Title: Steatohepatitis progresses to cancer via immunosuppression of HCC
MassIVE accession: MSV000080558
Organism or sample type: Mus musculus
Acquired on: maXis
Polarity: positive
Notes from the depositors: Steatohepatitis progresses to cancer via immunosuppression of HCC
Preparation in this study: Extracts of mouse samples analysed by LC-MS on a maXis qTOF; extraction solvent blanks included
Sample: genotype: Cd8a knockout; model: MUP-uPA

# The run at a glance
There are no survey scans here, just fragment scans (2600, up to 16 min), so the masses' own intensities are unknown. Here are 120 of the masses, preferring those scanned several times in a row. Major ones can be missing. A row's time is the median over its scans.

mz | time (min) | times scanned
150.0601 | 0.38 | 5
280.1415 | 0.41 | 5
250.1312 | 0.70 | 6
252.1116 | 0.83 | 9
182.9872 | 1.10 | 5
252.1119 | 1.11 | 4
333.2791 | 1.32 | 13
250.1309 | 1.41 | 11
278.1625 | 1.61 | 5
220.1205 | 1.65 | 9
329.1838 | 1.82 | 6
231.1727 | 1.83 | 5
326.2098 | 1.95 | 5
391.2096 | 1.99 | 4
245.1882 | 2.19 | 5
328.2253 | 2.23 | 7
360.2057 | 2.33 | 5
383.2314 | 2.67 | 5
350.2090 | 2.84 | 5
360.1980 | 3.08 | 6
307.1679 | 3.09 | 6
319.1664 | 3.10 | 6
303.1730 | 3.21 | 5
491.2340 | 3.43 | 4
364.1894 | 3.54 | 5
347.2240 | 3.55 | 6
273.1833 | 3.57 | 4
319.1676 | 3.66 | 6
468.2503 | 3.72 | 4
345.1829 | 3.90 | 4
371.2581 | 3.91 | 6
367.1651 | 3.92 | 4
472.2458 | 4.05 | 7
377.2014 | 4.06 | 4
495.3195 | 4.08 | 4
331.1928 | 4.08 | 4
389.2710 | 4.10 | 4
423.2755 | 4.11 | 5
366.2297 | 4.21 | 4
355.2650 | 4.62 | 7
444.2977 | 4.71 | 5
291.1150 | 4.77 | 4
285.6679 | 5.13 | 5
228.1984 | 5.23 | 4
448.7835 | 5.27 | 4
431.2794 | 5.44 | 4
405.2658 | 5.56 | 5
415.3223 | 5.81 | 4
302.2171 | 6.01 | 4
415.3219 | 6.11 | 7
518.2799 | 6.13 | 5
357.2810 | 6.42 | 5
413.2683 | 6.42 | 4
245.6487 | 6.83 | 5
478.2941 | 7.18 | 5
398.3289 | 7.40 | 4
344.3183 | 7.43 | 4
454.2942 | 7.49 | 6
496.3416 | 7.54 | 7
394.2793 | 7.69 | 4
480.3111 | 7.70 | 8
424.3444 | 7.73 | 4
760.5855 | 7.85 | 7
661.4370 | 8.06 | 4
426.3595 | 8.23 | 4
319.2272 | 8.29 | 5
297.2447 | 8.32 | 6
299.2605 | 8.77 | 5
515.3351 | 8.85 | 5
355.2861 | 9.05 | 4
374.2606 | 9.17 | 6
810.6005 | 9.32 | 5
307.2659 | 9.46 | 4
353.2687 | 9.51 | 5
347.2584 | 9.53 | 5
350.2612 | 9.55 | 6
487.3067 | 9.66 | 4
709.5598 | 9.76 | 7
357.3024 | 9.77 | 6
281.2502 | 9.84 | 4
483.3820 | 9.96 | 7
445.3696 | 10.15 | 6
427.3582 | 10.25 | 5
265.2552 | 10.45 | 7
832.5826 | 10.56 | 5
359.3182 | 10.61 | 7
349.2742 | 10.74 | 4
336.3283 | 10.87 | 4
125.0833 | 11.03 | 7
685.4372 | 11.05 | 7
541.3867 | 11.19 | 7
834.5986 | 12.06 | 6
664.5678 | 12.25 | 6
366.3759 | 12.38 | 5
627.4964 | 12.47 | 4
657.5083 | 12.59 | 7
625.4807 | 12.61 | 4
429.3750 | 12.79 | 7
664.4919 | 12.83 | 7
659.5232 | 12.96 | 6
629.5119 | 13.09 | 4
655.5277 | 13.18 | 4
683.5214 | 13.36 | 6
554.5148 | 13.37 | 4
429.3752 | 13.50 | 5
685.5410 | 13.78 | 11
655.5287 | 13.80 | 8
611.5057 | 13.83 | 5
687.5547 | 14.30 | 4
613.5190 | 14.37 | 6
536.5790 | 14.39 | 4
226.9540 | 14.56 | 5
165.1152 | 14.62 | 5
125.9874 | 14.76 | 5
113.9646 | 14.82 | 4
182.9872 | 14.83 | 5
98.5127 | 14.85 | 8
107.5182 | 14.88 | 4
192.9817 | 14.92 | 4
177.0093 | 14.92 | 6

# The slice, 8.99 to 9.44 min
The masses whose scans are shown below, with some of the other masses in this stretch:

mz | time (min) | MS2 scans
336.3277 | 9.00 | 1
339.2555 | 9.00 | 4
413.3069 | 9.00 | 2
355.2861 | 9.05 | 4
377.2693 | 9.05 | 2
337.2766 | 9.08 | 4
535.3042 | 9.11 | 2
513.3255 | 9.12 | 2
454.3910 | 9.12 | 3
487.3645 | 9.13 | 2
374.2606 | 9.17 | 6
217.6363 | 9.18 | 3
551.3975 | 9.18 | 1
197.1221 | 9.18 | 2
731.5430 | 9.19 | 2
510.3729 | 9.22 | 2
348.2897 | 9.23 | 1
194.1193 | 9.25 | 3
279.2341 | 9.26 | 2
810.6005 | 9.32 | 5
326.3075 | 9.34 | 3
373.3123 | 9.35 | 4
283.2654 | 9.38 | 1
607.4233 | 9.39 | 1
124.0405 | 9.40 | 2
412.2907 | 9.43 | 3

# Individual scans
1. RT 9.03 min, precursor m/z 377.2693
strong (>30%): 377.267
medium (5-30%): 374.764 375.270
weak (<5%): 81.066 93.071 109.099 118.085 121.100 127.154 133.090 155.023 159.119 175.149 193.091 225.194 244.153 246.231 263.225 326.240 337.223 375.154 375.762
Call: Tentative composition C23H37O4+. This scan alone may not settle the call.

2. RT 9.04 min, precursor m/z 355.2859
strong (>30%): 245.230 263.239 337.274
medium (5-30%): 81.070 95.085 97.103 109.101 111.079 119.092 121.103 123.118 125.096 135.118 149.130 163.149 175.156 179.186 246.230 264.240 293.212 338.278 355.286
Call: Likely the lipid MG 18:2 (C21H38O4, [M+H]+).
Fragment ions: m/z 81.070 C6H9+; m/z 95.085 C7H11+; m/z 97.103 C7H13+; m/z 109.101 C8H13+; m/z 111.079 C7H11O+; m/z 123.118 C9H15+; m/z 125.096 C8H13O+; m/z 135.118 C10H15+; m/z 163.149 C12H19+ (C9H20O4 lost); m/z 263.239 C18H31O+ (C3H8O3 lost); m/z 293.212 C18H29O3+; m/z 337.274 C21H37O3+ (H2O lost); m/z 355.286 C21H39O4+ precursor

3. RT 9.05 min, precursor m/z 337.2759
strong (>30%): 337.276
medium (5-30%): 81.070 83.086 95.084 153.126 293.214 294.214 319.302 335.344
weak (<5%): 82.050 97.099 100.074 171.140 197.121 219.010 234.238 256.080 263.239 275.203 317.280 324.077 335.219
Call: Composition C21H37O3+; not identified further. This scan alone may not settle the call.

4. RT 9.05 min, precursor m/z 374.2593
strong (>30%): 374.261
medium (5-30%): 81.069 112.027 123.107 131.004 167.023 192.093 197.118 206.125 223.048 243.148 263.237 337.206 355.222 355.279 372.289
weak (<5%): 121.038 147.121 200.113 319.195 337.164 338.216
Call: No annotation.

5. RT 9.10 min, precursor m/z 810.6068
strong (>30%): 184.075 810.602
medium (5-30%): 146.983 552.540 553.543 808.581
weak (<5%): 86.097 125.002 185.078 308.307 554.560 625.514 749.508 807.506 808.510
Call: Ion C46H85NO8P+, likely [M+H]+ of C46H84NO8P; structure open.
Fragment ions: m/z 146.983 C4H4O4P+; m/z 184.075 C12H10NO+; m/z 810.602 C46H85NO8P+ precursor

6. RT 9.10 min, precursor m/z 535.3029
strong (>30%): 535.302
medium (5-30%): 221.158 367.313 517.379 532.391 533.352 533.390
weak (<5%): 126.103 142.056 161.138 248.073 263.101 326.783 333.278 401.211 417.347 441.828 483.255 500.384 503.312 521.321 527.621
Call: Tentative composition C24H49NaO9P+. This scan alone may not settle the call.

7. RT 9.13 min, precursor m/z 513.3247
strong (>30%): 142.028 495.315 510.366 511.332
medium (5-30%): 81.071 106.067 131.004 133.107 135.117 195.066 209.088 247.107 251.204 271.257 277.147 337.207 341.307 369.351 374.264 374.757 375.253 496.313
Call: Tentative composition C24H50O9P+. This scan alone may not settle the call.

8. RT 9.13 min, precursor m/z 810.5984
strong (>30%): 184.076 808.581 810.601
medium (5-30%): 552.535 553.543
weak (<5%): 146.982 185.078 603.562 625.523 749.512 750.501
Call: Ion C46H85NO8P+, likely [M+H]+ of C46H84NO8P; structure open. Class: Glycerophospholipids.
Fragment ions: m/z 184.076 C12H10NO+; m/z 552.535 C35H70NO3+; m/z 810.601 C46H85NO8P+ precursor

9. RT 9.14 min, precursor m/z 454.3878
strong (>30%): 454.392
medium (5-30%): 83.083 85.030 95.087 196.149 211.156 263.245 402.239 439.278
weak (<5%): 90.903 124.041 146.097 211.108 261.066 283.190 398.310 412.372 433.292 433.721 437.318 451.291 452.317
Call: Tentative composition C27H52NO4+. This scan alone may not settle the call.

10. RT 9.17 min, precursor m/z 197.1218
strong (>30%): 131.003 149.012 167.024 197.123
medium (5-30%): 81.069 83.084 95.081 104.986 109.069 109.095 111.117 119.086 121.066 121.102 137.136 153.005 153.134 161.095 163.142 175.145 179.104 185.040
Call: No annotation.

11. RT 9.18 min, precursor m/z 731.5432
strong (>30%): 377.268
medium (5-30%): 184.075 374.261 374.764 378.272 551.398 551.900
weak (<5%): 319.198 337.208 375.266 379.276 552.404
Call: Composition C42H76NaO8+; not identified further.
Fragment ions: m/z 551.398 C32H55O7+ (C10H21NaO lost)

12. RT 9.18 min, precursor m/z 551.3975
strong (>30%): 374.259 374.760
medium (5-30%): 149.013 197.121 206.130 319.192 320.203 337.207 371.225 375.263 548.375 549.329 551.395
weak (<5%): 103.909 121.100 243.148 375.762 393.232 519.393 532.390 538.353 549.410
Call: Tentative composition C31H56N2O4P+. This ion alone may not settle the call.
Fragment ions: m/z 121.100 C9H13+; m/z 551.395 C31H56N2O4P+ precursor

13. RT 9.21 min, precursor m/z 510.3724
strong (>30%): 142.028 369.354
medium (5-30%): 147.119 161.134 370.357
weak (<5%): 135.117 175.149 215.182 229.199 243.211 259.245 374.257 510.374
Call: C29H52NO4P, [M+H]+: CC(C)CCCC(C)C1CCC2C3CC=C4CC(OP(=O)(O)OCCN)CCC4(C)C3CCC12C or an isomer (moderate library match).
Fragment ions: m/z 135.117 C10H15+; m/z 175.149 C13H19+; m/z 243.211 C18H27+; m/z 369.354 C27H45+ (C2H8NO4P lost); m/z 510.374 C29H53NO4P+ precursor

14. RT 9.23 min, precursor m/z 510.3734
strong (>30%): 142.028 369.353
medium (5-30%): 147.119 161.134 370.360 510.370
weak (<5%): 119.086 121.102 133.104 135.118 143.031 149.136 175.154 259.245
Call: [M+H]+ of C29H52NO4P; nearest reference CC(C)CCCC(C)C1CCC2C3CC=C4CC(OP(=O)(O)OCCN)CCC4(C)C3CCC12C, or a close isomer.
Fragment ions: m/z 119.086 C9H11+; m/z 121.102 C9H13+; m/z 135.118 C10H15+; m/z 369.353 C27H45+ (C2H8NO4P lost); m/z 510.370 C29H53NO4P+ precursor

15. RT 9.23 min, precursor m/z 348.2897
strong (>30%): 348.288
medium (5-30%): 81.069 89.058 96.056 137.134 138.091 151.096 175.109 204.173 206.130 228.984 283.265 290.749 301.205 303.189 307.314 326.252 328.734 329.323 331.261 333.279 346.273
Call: Tentative composition C22H38NO2+.

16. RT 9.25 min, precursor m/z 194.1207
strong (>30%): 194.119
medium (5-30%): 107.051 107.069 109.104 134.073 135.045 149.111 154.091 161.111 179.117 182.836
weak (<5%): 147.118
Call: Tentative composition C11H16NO2+. This scan alone may not settle the call.

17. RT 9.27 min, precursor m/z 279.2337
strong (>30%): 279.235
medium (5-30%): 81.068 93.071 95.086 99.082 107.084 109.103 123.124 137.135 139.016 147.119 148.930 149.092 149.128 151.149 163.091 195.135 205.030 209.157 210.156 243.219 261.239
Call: Composition C18H31O2+; not identified further.

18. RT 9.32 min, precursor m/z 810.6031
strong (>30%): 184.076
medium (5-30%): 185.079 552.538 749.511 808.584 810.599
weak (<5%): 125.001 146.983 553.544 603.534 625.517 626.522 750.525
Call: Ion C46H85NO8P+, likely [M+H]+ of C46H84NO8P; structure open.
Fragment ions: m/z 146.983 C4H4O4P+; m/z 184.076 C12H10NO+; m/z 552.538 C35H70NO3+; m/z 810.599 C46H85NO8P+ precursor

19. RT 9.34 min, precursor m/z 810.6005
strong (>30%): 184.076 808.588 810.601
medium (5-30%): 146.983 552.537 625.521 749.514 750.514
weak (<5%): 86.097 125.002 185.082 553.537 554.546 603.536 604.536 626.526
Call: Ion C46H85NO8P+, likely [M+H]+ of C46H84NO8P; structure open. Class: Glycerophospholipids.
Fragment ions: m/z 146.983 C4H4O4P+; m/z 184.076 C12H10NO+; m/z 552.537 C35H70NO3+; m/z 553.537 C39H69O+; m/z 603.536 C39H71O4+; m/z 810.601 C46H85NO8P+ precursor

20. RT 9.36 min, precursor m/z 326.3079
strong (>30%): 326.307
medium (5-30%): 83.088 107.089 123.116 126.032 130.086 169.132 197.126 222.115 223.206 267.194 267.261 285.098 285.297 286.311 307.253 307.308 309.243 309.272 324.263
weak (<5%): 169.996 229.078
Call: Tentative composition C20H40NO2+.

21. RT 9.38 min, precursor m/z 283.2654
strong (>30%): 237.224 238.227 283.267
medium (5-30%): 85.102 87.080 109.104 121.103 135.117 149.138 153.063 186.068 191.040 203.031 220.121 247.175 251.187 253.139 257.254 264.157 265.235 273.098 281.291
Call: Neutral losses: C2H6O to 237.224. By mass alone: 85.102 C6H13+.

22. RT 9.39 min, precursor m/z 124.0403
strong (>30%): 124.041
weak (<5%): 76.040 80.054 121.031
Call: Tentative composition C6H6NO2+.

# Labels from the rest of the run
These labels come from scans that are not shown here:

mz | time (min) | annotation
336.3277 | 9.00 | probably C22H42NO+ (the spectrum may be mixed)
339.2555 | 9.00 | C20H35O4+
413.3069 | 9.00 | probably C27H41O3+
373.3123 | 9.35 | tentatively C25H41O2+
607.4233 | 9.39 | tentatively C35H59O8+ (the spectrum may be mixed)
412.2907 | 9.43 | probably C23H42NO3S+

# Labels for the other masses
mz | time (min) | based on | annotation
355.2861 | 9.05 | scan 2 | likely MG 18:2, C21H38O4 [M+H]+
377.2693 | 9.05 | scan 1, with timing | tentatively C23H37O4+, though it may just be [M+Na]+ of the molecule that gives 355.2861 (likely MG 18:2)
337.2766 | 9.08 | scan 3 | probably C21H37O3+
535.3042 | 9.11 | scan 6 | tentatively C24H49NaO9P+
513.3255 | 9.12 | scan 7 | tentatively C24H50O9P+
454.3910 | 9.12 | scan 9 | tentatively C27H52NO4+
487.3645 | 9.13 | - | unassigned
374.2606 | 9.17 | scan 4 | unassigned
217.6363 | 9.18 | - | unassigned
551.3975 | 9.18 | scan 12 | tentatively C31H56N2O4P+
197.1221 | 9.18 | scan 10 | unassigned
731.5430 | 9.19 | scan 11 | C42H76NaO8+
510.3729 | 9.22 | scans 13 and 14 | tentatively CC(C)CCCC(C)C1CCC2C3CC=C4CC(OP(=O)(O)OCCN)CCC4(C)C3CCC12C or an isomer, C29H52NO4P [M+H]+
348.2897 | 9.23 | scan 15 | tentatively C22H38NO2+
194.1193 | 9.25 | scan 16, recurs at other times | tentatively C11H16NO2+ (perhaps background, or a peak's tail)
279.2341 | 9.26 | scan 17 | probably C18H31O2+
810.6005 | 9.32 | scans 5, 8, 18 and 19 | probably C46H84NO8P [M+H]+
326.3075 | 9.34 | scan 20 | tentatively C20H40NO2+
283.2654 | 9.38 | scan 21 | unassigned
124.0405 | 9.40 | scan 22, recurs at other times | tentatively C6H6NO2+ (perhaps background, or a peak's tail)